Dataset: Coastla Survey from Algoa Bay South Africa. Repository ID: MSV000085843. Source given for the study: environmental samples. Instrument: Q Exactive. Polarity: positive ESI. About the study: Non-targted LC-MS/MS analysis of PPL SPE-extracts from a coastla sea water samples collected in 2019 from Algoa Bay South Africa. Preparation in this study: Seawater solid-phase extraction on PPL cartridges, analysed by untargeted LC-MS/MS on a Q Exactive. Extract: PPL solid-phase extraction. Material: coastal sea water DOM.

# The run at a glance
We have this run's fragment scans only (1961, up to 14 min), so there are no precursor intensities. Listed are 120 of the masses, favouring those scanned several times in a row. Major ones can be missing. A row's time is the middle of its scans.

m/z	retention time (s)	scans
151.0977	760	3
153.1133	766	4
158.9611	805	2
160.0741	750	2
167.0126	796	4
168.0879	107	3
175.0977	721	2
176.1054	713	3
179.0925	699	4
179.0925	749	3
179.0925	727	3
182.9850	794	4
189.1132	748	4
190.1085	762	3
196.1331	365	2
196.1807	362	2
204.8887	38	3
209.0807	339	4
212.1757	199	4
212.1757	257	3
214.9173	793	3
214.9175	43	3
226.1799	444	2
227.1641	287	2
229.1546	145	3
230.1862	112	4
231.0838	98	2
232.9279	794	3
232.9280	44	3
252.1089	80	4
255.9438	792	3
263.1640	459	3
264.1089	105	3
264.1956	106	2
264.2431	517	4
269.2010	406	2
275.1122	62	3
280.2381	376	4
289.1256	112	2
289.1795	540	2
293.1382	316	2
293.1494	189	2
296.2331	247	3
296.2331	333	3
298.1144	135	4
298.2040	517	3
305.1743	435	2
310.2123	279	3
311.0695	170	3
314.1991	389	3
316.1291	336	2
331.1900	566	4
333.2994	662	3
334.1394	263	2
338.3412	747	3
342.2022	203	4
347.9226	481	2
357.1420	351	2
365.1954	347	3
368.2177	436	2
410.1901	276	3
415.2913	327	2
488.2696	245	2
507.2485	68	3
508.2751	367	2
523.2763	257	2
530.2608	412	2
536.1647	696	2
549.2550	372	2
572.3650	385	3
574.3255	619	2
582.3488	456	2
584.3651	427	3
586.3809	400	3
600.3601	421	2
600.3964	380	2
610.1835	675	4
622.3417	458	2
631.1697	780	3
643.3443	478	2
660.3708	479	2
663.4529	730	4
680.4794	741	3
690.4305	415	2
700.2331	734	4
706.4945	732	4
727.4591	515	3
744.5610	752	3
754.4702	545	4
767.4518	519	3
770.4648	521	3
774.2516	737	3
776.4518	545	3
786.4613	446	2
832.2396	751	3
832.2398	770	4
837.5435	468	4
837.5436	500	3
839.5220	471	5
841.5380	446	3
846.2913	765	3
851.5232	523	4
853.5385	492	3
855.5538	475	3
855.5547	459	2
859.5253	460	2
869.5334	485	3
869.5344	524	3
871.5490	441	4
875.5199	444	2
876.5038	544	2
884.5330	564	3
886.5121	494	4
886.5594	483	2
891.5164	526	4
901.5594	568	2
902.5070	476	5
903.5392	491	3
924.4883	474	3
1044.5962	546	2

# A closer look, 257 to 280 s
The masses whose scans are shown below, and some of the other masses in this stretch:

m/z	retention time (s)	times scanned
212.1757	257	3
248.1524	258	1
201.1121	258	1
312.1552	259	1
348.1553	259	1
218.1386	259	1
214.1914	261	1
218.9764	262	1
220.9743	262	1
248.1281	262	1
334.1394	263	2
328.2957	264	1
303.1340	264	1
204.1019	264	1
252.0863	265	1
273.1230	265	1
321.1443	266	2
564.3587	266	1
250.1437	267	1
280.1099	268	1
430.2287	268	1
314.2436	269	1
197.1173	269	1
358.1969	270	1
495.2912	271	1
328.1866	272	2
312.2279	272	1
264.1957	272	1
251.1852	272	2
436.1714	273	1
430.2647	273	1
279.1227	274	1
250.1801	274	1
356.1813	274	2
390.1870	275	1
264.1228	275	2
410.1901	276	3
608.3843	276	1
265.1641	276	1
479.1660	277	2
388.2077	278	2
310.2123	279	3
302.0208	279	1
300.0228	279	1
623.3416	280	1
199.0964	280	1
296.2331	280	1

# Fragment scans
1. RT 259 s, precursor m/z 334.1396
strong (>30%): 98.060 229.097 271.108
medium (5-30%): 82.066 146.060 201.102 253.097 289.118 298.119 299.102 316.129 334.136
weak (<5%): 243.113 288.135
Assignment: Likely formula C16H19N3O5 ([M+H]+, ion C16H20N3O5+). (p = 0.75). Class: Carboxylic acids and derivatives.
Fragment ions: 316.129: C16H18N3O4+ loss of H2O; 299.102: C16H15N2O4+ loss of H2O + NH3; 298.119: C16H16N3O3+ loss of 2 H2O; 289.118: C15H17N2O4+ loss of CH3NO; 288.135: C15H18N3O3+ loss of CH2O2; 271.108: C15H15N2O3+ loss of CH5NO2; 253.097: C15H13N2O2+; 243.113: C14H15N2O2+ loss of C2H5NO3; 229.097: C13H13N2O2+ loss of C3H7NO3; 201.102: C12H13N2O+ loss of C4H7NO4; 146.060: C9H8NO+ loss of C7H12N2O4; 98.060: C5H8NO+; 82.066: C5H8N+

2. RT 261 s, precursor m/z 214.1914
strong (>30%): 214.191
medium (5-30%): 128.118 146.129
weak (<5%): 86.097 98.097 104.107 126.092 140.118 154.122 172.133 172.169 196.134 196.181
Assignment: Likely formula C11H23N3O ([M+H]+, ion C11H24N3O+). (p = 0.97).
Fragment ions: 214.191: precursor; 196.181: C11H22N3+ loss of H2O; 172.169: C10H22NO+ loss of CH2N2; 154.122: C9H16NO+ loss of C2H8N2; 146.129: C6H16N3O+ loss of C5H8; 140.118: C7H14N3+ loss of C4H10O; 128.118: C6H14N3+ loss of C5H10O; 126.092: C7H12NO+ loss of C4H12N2; 104.107: C5H14NO+ loss of C6H10N2; 98.097: C6H12N+ loss of C5H12N2O; 86.097: C5H12N+ loss of C6H12N2O

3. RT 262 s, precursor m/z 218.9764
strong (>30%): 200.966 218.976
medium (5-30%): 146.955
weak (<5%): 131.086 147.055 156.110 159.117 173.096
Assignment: Likely formula C6H7BrN2O2 ([M+H]+, ion C6H8BrN2O2+). (p = 0.94).
Fragment ions: 218.976: precursor; 200.966: C6H6BrN2O+ loss of H2O; 146.955: C3H4BrN2+ loss of C3H4O2

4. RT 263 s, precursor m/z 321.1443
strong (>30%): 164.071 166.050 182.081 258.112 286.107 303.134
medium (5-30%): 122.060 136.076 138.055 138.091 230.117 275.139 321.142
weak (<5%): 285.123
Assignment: Likely formula C16H20N2O5 ([M+H]+, ion C16H21N2O5+). (p = 0.74).
Fragment ions: 321.142: precursor; 303.134: C16H19N2O4+ loss of H2O; 286.107: C16H16NO4+ loss of H2O + NH3; 275.139: C15H19N2O3+ loss of CH2O2; 258.112: C15H16NO3+ loss of CH5NO2; 230.117: C14H16NO2+ loss of C2H5NO3; 182.081: C9H12NO3+ loss of C7H9NO2; 166.050: C8H8NO3+ loss of C8H13NO2; 164.071: C9H10NO2+ loss of C7H11NO3; 138.091: C8H12NO+ loss of C8H9NO4; 138.055: C7H8NO2+ loss of C9H13NO3; 136.076: C8H10NO+ loss of C8H11NO4; 122.060: C7H8NO+ loss of C9H13NO4

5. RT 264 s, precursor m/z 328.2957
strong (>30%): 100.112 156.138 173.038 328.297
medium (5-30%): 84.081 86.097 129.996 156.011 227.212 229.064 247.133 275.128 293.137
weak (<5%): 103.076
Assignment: By mass alone: 156.138 C9H18NO+, 103.076 C5H11O2+, 100.112 C6H14N+, 86.097 C5H12N+, 84.081 C5H10N+.

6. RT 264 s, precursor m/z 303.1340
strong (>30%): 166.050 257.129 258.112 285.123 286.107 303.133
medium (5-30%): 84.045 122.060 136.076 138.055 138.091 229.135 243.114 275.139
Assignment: Elutes with scan 4, and together they fit one molecule, C16H20N2O5, as [M+H]+ there and [M+H-H2O]+ here. The ion is then C16H19N2O4+.
Fragment ions: 303.133: precursor; 286.107: C16H16NO4+ loss of NH3; 275.139: C15H19N2O3+ loss of CO; 258.112: C15H16NO3+ loss of CH3NO; 257.129: C15H17N2O2+ loss of CH2O2; 243.114: C14H15N2O2+ loss of C2H4O2; 229.135: C14H17N2O+ loss of C2H2O3; 166.050: C8H8NO3+ loss of C8H11NO; 138.091: C8H12NO+ loss of C8H7NO3; 138.055: C7H8NO2+ loss of C9H11NO2; 136.076: C8H10NO+ loss of C8H9NO3; 122.060: C7H8NO+ loss of C9H11NO3; 84.045: C4H6NO+

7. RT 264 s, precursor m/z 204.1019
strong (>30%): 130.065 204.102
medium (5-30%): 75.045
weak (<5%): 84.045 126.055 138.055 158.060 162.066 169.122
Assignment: The ion is C12H14NO2+. (p = 0.99).
Fragment ions: 204.102: precursor; 158.060: C10H8NO+ loss of C2H6O; 130.065: C9H8N+ loss of C3H6O2; 75.045: C3H7O2+ loss of C9H7N

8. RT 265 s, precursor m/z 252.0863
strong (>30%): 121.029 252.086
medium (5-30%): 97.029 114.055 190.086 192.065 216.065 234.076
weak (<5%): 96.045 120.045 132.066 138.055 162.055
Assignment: Likely formula C12H13NO5 ([M+H]+, ion C12H14NO5+). (p = 0.88).
Chance of each structure for C12H13NO5 [M+H]+: O=C(O)CC(O)C1COC(c2ccccc2O)=N1 (in silico), p=0.11; other, p=0.89
Fragment ions: 252.086: precursor; 234.076: C12H12NO4+ loss of H2O; 216.065: C12H10NO3+ loss of 2 H2O; 192.065: C10H10NO3+ loss of C2H4O2; 190.086: C11H12NO2+ loss of CH2O3; 132.066: C5H10NO3+ loss of C7H4O2; 121.029: C7H5O2+ loss of C5H9NO3; 120.045: C7H6NO+ loss of C5H8O4; 114.055: C5H8NO2+ loss of C7H6O3; 97.029: C5H5O2+ loss of C7H9NO3; 96.045: C5H6NO+ loss of C7H8O4

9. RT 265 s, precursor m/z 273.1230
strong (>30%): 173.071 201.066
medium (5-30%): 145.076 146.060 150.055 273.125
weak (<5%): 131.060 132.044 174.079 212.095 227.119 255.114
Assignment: The ion is C15H17N2O3+. (p = 0.98).
Fragment ions: 273.125: precursor; 201.066: C11H9N2O2+ loss of C4H8O; 173.071: C10H9N2O+ loss of C5H8O2; 150.055: C8H8NO2+ loss of C7H9NO; 146.060: C9H8NO+ loss of C6H9NO2; 145.076: C9H9N2+ loss of C6H8O3

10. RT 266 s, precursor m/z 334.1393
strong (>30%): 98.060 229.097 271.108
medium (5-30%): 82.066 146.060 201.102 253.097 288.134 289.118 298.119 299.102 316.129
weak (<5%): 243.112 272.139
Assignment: Likely formula C16H19N3O5 ([M+H]+, ion C16H20N3O5+). (p = 0.75). Class: Carboxylic acids and derivatives.
Fragment ions: 316.129: C16H18N3O4+ loss of H2O; 299.102: C16H15N2O4+ loss of H2O + NH3; 298.119: C16H16N3O3+ loss of 2 H2O; 289.118: C15H17N2O4+ loss of CH3NO; 288.134: C15H18N3O3+ loss of CH2O2; 272.139: C15H18N3O2+ loss of CH2O3; 271.108: C15H15N2O3+ loss of CH5NO2; 253.097: C15H13N2O2+; 243.112: C14H15N2O2+ loss of C2H5NO3; 229.097: C13H13N2O2+ loss of C3H7NO3; 201.102: C12H13N2O+ loss of C4H7NO4; 146.060: C9H8NO+ loss of C7H12N2O4; 98.060: C5H8NO+; 82.066: C5H8N+

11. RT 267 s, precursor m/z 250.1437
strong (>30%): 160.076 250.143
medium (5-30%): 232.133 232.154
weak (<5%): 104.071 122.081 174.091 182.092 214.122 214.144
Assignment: The ion is C14H20NO3+. (p = 0.97).
Fragment ions: 250.143: precursor; 232.133: C14H18NO2+ loss of H2O; 160.076: C10H10NO+ loss of C4H10O2; 122.081: C4H12NO3+ loss of C10H8

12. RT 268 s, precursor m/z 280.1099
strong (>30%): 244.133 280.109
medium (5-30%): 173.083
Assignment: Likely formula C15H18ClNO2 ([M+H]+, ion C15H19ClNO2+). (p = 0.78).
Fragment ions: 280.109: precursor; 244.133: C15H18NO2+ loss of HCl; 173.083: C11H11NO+•

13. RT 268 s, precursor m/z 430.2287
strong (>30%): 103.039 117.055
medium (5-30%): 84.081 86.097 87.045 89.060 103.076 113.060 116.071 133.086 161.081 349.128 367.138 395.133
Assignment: Formula candidates: C17H36NO11+, score 0.54. Assuming C17H36NO11+: fragments: 161.081 C7H13O4+, 133.086 C6H13O3+, 117.055 C5H9O3+, 113.060 C6H9O2+, 103.076 C5H11O2+, 103.039 C4H7O3+, 89.060 C4H9O2+, 87.045 C4H7O2+.

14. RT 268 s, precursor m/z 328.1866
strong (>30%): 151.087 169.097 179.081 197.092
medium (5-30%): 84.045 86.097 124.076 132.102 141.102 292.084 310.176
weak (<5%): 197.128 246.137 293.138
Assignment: The ion is C15H26N3O5+. (p = 0.99). Class: Carboxylic acids and derivatives.
Fragment ions: 197.128: C10H17N2O2+ loss of C5H9NO3; 197.092: C9H13N2O3+ loss of C6H13NO2; 179.081: C9H11N2O2+ loss of C6H15NO3; 169.097: C8H13N2O2+ loss of C7H13NO3; 151.087: C8H11N2O+ loss of C7H15NO4; 141.102: C7H13N2O+ loss of C8H13NO4; 132.102: C6H14NO2+ loss of C9H12N2O3; 124.076: C7H10NO+; 86.097: C5H12N+; 84.045: C4H6NO+

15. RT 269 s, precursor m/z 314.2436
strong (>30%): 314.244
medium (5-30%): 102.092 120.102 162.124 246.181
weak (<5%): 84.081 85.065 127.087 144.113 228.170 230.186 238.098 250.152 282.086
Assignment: Ion formula probably C16H32N3O3+. (p = 0.73).
Fragment ions: 314.244: precursor; 246.181: C11H24N3O3+ loss of C5H8; 228.170: C11H22N3O2+ loss of C5H10O; 162.124: C6H16N3O2+ loss of C10H16O; 144.113: C6H14N3O+ loss of C10H18O2; 127.087: C6H11N2O+ loss of C10H21NO2; 120.102: C5H14NO2+ loss of C11H18N2O; 102.092: C5H12NO+; 85.065: C5H9O+; 84.081: C5H10N+

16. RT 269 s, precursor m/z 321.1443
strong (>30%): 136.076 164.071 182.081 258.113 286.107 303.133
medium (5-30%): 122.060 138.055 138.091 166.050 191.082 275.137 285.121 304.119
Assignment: Likely formula C16H20N2O5 ([M+H]+, ion C16H21N2O5+). (p = 0.72).
Fragment ions: 304.119: C16H18NO5+ loss of NH3; 258.113: C15H16NO3+ loss of CH5NO2; 191.082: C10H11N2O2+ loss of C6H10O3; 182.081: C9H12NO3+ loss of C7H9NO2; 166.050: C8H8NO3+ loss of C8H13NO2; 164.071: C9H10NO2+ loss of C7H11NO3; 138.091: C8H12NO+ loss of C8H9NO4; 138.055: C7H8NO2+ loss of C9H13NO3; 136.076: C8H10NO+ loss of C8H11NO4; 122.060: C7H8NO+ loss of C9H13NO4

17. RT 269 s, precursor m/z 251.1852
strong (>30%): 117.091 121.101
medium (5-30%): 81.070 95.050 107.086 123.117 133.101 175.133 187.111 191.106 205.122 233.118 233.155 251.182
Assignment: Likely formula C12H26O5 ([M+H]+, ion C12H27O5+). (p = 0.96). Class: Organooxygen compounds.
Chance of each structure for C12H26O5 [M+H]+: Tetrapropylene glycol, CC(O)COC(C)COC(C)COC(C)CO, p=0.16; 3-[3-[3-(3-hydroxypropoxy)propoxy]propoxy]propan-1-ol, OCCCOCCCOCCCOCCCO, p=0.07; CC(O)COC(C)COCC(C)OCC(C)O, p=0.06; CC(O)COCC(C)OC(C)COCC(C)O, p=0.04; other, p=0.67
Fragment ions: 175.133: C9H19O3+ loss of C3H8O2; 133.101: C10H13+; 123.117: C9H15+; 121.101: C9H13+; 117.091: C6H13O2+ loss of C6H14O3; 107.086: C8H11+; 95.050: C6H7O+; 81.070: C6H9+

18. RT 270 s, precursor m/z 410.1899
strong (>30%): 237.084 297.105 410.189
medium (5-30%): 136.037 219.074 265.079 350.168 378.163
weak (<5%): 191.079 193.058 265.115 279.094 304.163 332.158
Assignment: Formula candidates: C17H29N3NaO7+, score 0.16.

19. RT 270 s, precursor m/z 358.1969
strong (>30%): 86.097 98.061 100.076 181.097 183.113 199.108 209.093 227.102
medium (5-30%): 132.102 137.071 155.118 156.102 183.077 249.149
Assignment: Likely formula C16H27N3O6 ([M+H]+, ion C16H28N3O6+). (p = 0.72).
Fragment ions: 249.149: C15H21O3+ loss of CH7N3O3; 227.102: C10H15N2O4+ loss of C6H13NO2; 209.093: C10H13N2O3+ loss of C6H15NO3; 199.108: C9H15N2O3+ loss of C7H13NO3; 183.113: C9H15N2O2+ loss of C7H13NO4; 183.077: C8H11N2O3+ loss of C8H17NO3; 181.097: C9H13N2O2+ loss of C7H15NO4; 156.102: C8H14NO2+; 155.118: C8H15N2O+; 137.071: C7H9N2O+; 132.102: C6H14NO2+; 100.076: C5H10NO+; 98.061: C5H8NO+; 86.097: C5H12N+

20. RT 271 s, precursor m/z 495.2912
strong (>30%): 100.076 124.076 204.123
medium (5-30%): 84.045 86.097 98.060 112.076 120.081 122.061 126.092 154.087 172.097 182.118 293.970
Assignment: Formula candidates: C22H43N2O10+, score 0.56. Assuming C22H43N2O10+: peaks explained: 204.123 C9H18NO4+, 182.118 C10H16NO2+, 172.097 C8H14NO3+, 154.087 C8H12NO2+, 126.092 C7H12NO+, 124.076 C7H10NO+, 122.061 C7H8NO+, 120.081 C8H10N+, 112.076 C6H10NO+, 100.076 C5H10NO+, 98.060 C5H8NO+, 86.097 C5H12N+, 84.045 C4H6NO+.

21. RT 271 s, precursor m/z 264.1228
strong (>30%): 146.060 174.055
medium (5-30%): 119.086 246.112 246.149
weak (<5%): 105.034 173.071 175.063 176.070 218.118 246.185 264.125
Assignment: The ion is C14H18NO4+. (p = 0.99).
Fragment ions: 264.125: precursor; 246.112: C14H16NO3+ loss of H2O; 176.070: C10H10NO2+ loss of C4H8O2; 174.055: C10H8NO2+ loss of C4H10O2; 146.060: C9H8NO+ loss of C5H10O3; 119.086: C9H11+ loss of C5H7NO4

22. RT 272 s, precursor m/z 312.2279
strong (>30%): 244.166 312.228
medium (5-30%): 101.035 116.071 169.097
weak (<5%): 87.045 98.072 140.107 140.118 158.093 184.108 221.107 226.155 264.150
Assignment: Likely formula C16H29N3O3 ([M+H]+, ion C16H30N3O3+). (p = 0.82).
Fragment ions: 312.228: precursor; 244.166: C11H22N3O3+ loss of C5H8; 226.155: C11H20N3O2+ loss of C5H10O; 184.108: C8H14N3O2+ loss of C8H16O; 169.097: C8H13N2O2+ loss of C8H17NO; 158.093: C6H12N3O2+ loss of C10H18O; 140.118: C7H14N3+ loss of C9H16O3; 116.071: C5H10NO2+ loss of C11H20N2O; 101.035: C3H5N2O2+; 87.045: C4H7O2+

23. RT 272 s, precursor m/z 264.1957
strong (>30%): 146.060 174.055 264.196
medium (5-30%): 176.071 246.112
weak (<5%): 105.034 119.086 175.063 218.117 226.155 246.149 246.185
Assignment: Ion formula probably C16H26NO2+. Some main peaks are unassigned, so the spectrum may be mixed.

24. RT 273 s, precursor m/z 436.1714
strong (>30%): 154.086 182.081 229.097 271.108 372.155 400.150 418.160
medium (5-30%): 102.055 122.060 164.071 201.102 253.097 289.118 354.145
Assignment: Ion formula probably C20H26N3O8+. (p = 0.84).
Fragment ions: 400.150: C20H22N3O6+ loss of 2 H2O; 372.155: C19H22N3O5+ loss of CH2O2 + H2O; 354.145: C19H20N3O4+; 289.118: C15H17N2O4+ loss of C5H9NO4; 271.108: C15H15N2O3+ loss of C5H11NO5; 253.097: C15H13N2O2+ loss of C5H13NO6; 229.097: C13H13N2O2+; 201.102: C12H13N2O+; 182.081: C9H12NO3+; 164.071: C9H10NO2+; 154.086: C8H12NO2+; 122.060: C7H8NO+; 102.055: C4H8NO2+

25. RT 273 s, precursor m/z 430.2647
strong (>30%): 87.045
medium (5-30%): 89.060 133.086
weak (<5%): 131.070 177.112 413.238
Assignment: Likely formula C18H36O10 ([M+NH4]+, ion C18H40NO10+). (p = 1.00).
Chance of each structure for C18H36O10 [M+NH4]+: CC(=O)OCCOCCOCCOCCOCCOCCOCCOCCO (in silico), p=0.19; OCCOCCOCCOC=COCCOCCOCCOCCOCCO, p=0.04; other, p=0.77
Fragment ions: 133.086: C6H13O3+; 89.060: C4H9O2+; 87.045: C4H7O2+

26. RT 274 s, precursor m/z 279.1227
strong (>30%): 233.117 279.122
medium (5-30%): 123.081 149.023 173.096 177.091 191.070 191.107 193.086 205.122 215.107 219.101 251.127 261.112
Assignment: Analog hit: artemisinin | CC1CCC2C(C)C(=O)OC3OC4(C)CCC1C32OO4 | [M+H-H2O]+ | delta +13.9793 | +O -H2. 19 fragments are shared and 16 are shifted. That gives C15H19O5+. Likely change: CH2 oxidized to a carbonyl. The formula is firmer than the structure.
Fragment ions: 279.122: precursor; 261.112: C15H17O4+ loss of H2O; 233.117: C14H17O3+ loss of CH2O2; 219.101: C13H15O3+ loss of C2H4O2; 215.107: C14H15O2+ loss of CH2O2 + H2O; 205.122: C13H17O2+ loss of C2H2O3; 193.086: C11H13O3+ loss of C4H6O2; 191.107: C12H15O2+ loss of C3H4O3; 191.070: C11H11O3+ loss of C4H8O2; 177.091: C11H13O2+ loss of C4H6O3; 173.096: C12H13O+ loss of C3H6O4; 123.081: C8H11O+ loss of C7H8O4

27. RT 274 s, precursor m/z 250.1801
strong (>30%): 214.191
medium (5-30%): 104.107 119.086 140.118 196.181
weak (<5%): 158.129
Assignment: The ion is C15H24NO2+. Some main peaks are unassigned, so the spectrum may be mixed.

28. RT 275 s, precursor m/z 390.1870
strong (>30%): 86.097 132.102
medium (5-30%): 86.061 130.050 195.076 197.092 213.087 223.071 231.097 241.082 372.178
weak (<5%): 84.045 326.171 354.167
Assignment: Likely formula C16H27N3O8 ([M+H]+, ion C16H28N3O8+). (p = 0.84). Class: Carboxylic acids and derivatives.
Chance of each structure for C16H27N3O8 [M+H]+: Leu-Glu-Glu, CC(C)CC(N)C(=O)NC(CCC(=O)O)C(=O)NC(CCC(=O)O)C(=O)O, p=0.07; CC(C)CC(NC(=O)CCC(N)C(=O)O)C(=O)NC(CCC(=O)O)C(=O)O, p=0.05; CC(C)CC(NC(=O)CCC(NC(=O)CCC(N)C(=O)O)C(=O)O)C(=O)O (in silico), p=0.03; other, p=0.85
Fragment ions: 372.178: C16H26N3O7+ loss of H2O; 354.167: C16H24N3O6+ loss of 2 H2O; 326.171: C15H24N3O5+ loss of CH2O2 + H2O; 241.082: C10H13N2O5+ loss of C6H15NO3; 231.097: C9H15N2O5+ loss of C7H13NO3; 213.087: C9H13N2O4+ loss of C7H15NO4; 197.092: C9H13N2O3+ loss of C7H15NO5; 195.076: C9H11N2O3+ loss of C7H17NO5; 132.102: C6H14NO2+; 130.050: C5H8NO3+; 86.097: C5H12N+; 86.061: C4H8NO+; 84.045: C4H6NO+

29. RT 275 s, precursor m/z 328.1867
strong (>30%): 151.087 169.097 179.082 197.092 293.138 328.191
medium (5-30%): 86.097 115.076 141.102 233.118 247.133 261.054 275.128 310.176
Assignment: The ion is C15H26N3O5+. (p = 0.99). Class: Carboxylic acids and derivatives.
Fragment ions: 328.191: precursor; 310.176: C15H24N3O4+ loss of H2O; 233.118: C14H17O3+; 197.092: C9H13N2O3+ loss of C6H13NO2; 179.082: C9H11N2O2+ loss of C6H15NO3; 169.097: C8H13N2O2+ loss of C7H13NO3; 151.087: C8H11N2O+ loss of C7H15NO4; 141.102: C7H13N2O+ loss of C8H13NO4; 115.076: C6H11O2+; 86.097: C5H12N+

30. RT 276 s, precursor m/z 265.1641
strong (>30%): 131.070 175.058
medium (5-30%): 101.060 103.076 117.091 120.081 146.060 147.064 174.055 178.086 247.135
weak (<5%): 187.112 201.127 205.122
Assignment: Likely formula C12H24O6 ([M+H]+, ion C12H25O6+). (p = 0.87).
Chance of each structure for C12H24O6 [M+H]+: 18-Crown-6, C1COCCOCCOCCOCCOCCO1, p=0.49; other, p=0.51
Fragment ions: 131.070: C6H11O3+ loss of C6H14O3; 117.091: C6H13O2+ loss of C6H12O4; 103.076: C5H11O2+ loss of C7H14O4; 101.060: C5H9O2+ loss of C7H16O4

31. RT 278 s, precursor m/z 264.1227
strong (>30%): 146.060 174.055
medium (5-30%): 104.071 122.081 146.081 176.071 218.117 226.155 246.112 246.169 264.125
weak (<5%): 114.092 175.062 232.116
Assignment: The ion is C14H18NO4+. (p = 0.99).
Fragment ions: 264.125: precursor; 246.112: C14H16NO3+ loss of H2O; 176.071: C10H10NO2+ loss of C4H8O2; 174.055: C10H8NO2+ loss of C4H10O2; 146.081: C6H12NO3+ loss of C8H6O; 146.060: C9H8NO+ loss of C5H10O3; 122.081: C4H12NO3+ loss of C10H6O; 104.071: C4H10NO2+ loss of C10H8O2

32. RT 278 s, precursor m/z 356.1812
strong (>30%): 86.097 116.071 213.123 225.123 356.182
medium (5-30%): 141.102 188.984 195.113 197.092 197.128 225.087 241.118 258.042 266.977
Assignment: Likely formula C16H25N3O6 ([M+H]+, ion C16H26N3O6+). (p = 0.72).
Fragment ions: 356.182: precursor; 241.118: C11H17N2O4+ loss of C5H9NO2; 225.123: C11H17N2O3+ loss of C5H9NO3; 225.087: C10H13N2O4+ loss of C6H13NO2; 213.123: C10H17N2O3+ loss of C6H9NO3; 197.128: C10H17N2O2+ loss of C6H9NO4; 197.092: C9H13N2O3+ loss of C7H13NO3; 195.113: C10H15N2O2+ loss of C6H11NO4; 141.102: C7H13N2O+; 116.071: C5H10NO2+; 86.097: C5H12N+

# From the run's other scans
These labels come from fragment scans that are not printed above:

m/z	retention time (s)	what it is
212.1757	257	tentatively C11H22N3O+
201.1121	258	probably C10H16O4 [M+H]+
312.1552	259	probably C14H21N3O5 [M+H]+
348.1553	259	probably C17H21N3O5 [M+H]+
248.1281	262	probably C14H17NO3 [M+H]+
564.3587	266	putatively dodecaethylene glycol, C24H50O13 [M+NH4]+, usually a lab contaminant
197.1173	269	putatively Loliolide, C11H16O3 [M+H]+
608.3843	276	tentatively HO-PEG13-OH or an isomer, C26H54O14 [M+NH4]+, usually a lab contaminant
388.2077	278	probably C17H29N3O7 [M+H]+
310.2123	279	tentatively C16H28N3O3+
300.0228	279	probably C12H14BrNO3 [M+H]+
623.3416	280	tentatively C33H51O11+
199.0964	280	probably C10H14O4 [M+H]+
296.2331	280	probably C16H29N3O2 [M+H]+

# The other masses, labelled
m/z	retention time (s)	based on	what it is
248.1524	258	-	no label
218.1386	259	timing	probably [M+NH4]+ of the molecule that gives 201.1121 (C10H16O4)
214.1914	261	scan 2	probably C11H23N3O [M+H]+
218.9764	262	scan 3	probably C6H7BrN2O2 [M+H]+
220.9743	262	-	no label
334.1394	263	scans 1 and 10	probably C16H19N3O5 [M+H]+
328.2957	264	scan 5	no label
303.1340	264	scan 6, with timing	probably [M+H-H2O]+ of the molecule that gives 321.1443 (C16H20N2O5)
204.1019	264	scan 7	C12H14NO2+
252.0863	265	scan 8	probably C12H13NO5 [M+H]+
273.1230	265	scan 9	C15H17N2O3+
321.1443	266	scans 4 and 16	probably C16H20N2O5 [M+H]+
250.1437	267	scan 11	C14H20NO3+
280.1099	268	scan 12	probably C15H18ClNO2 [M+H]+
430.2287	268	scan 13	no label
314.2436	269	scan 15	tentatively C16H32N3O3+
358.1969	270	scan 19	probably C16H27N3O6 [M+H]+
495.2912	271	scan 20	no label
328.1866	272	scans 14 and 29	C15H26N3O5+
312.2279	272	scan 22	probably C16H29N3O3 [M+H]+
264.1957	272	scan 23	tentatively C16H26NO2+ (the spectrum may be mixed)
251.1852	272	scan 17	probably C12H26O5 [M+H]+
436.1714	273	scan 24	tentatively C20H26N3O8+
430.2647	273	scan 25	probably C18H36O10 [M+NH4]+
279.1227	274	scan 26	C15H19O5+
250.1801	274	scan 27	probably C15H24NO2+ (the spectrum may be mixed)
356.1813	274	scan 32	probably C16H25N3O6 [M+H]+
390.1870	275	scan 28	probably C16H27N3O8 [M+H]+
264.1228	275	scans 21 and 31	C14H18NO4+
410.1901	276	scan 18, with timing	probably [M+Na]+ of the molecule that gives 388.2077 (C17H29N3O7)
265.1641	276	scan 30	probably C12H24O6 [M+H]+
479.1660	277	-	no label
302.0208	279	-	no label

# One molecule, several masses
- At 258 s, 2 masses probably come from one molecule, C10H16O4: 201.1121 [M+H]+ and 218.1386 [M+NH4]+.
- At 266 s, 2 masses probably come from one molecule, C16H20N2O5: 321.1443 [M+H]+ and 303.1340 [M+H-H2O]+.
- At 278 s, 2 masses probably come from one molecule, C17H29N3O7: 388.2077 [M+H]+ and 410.1901 [M+Na]+.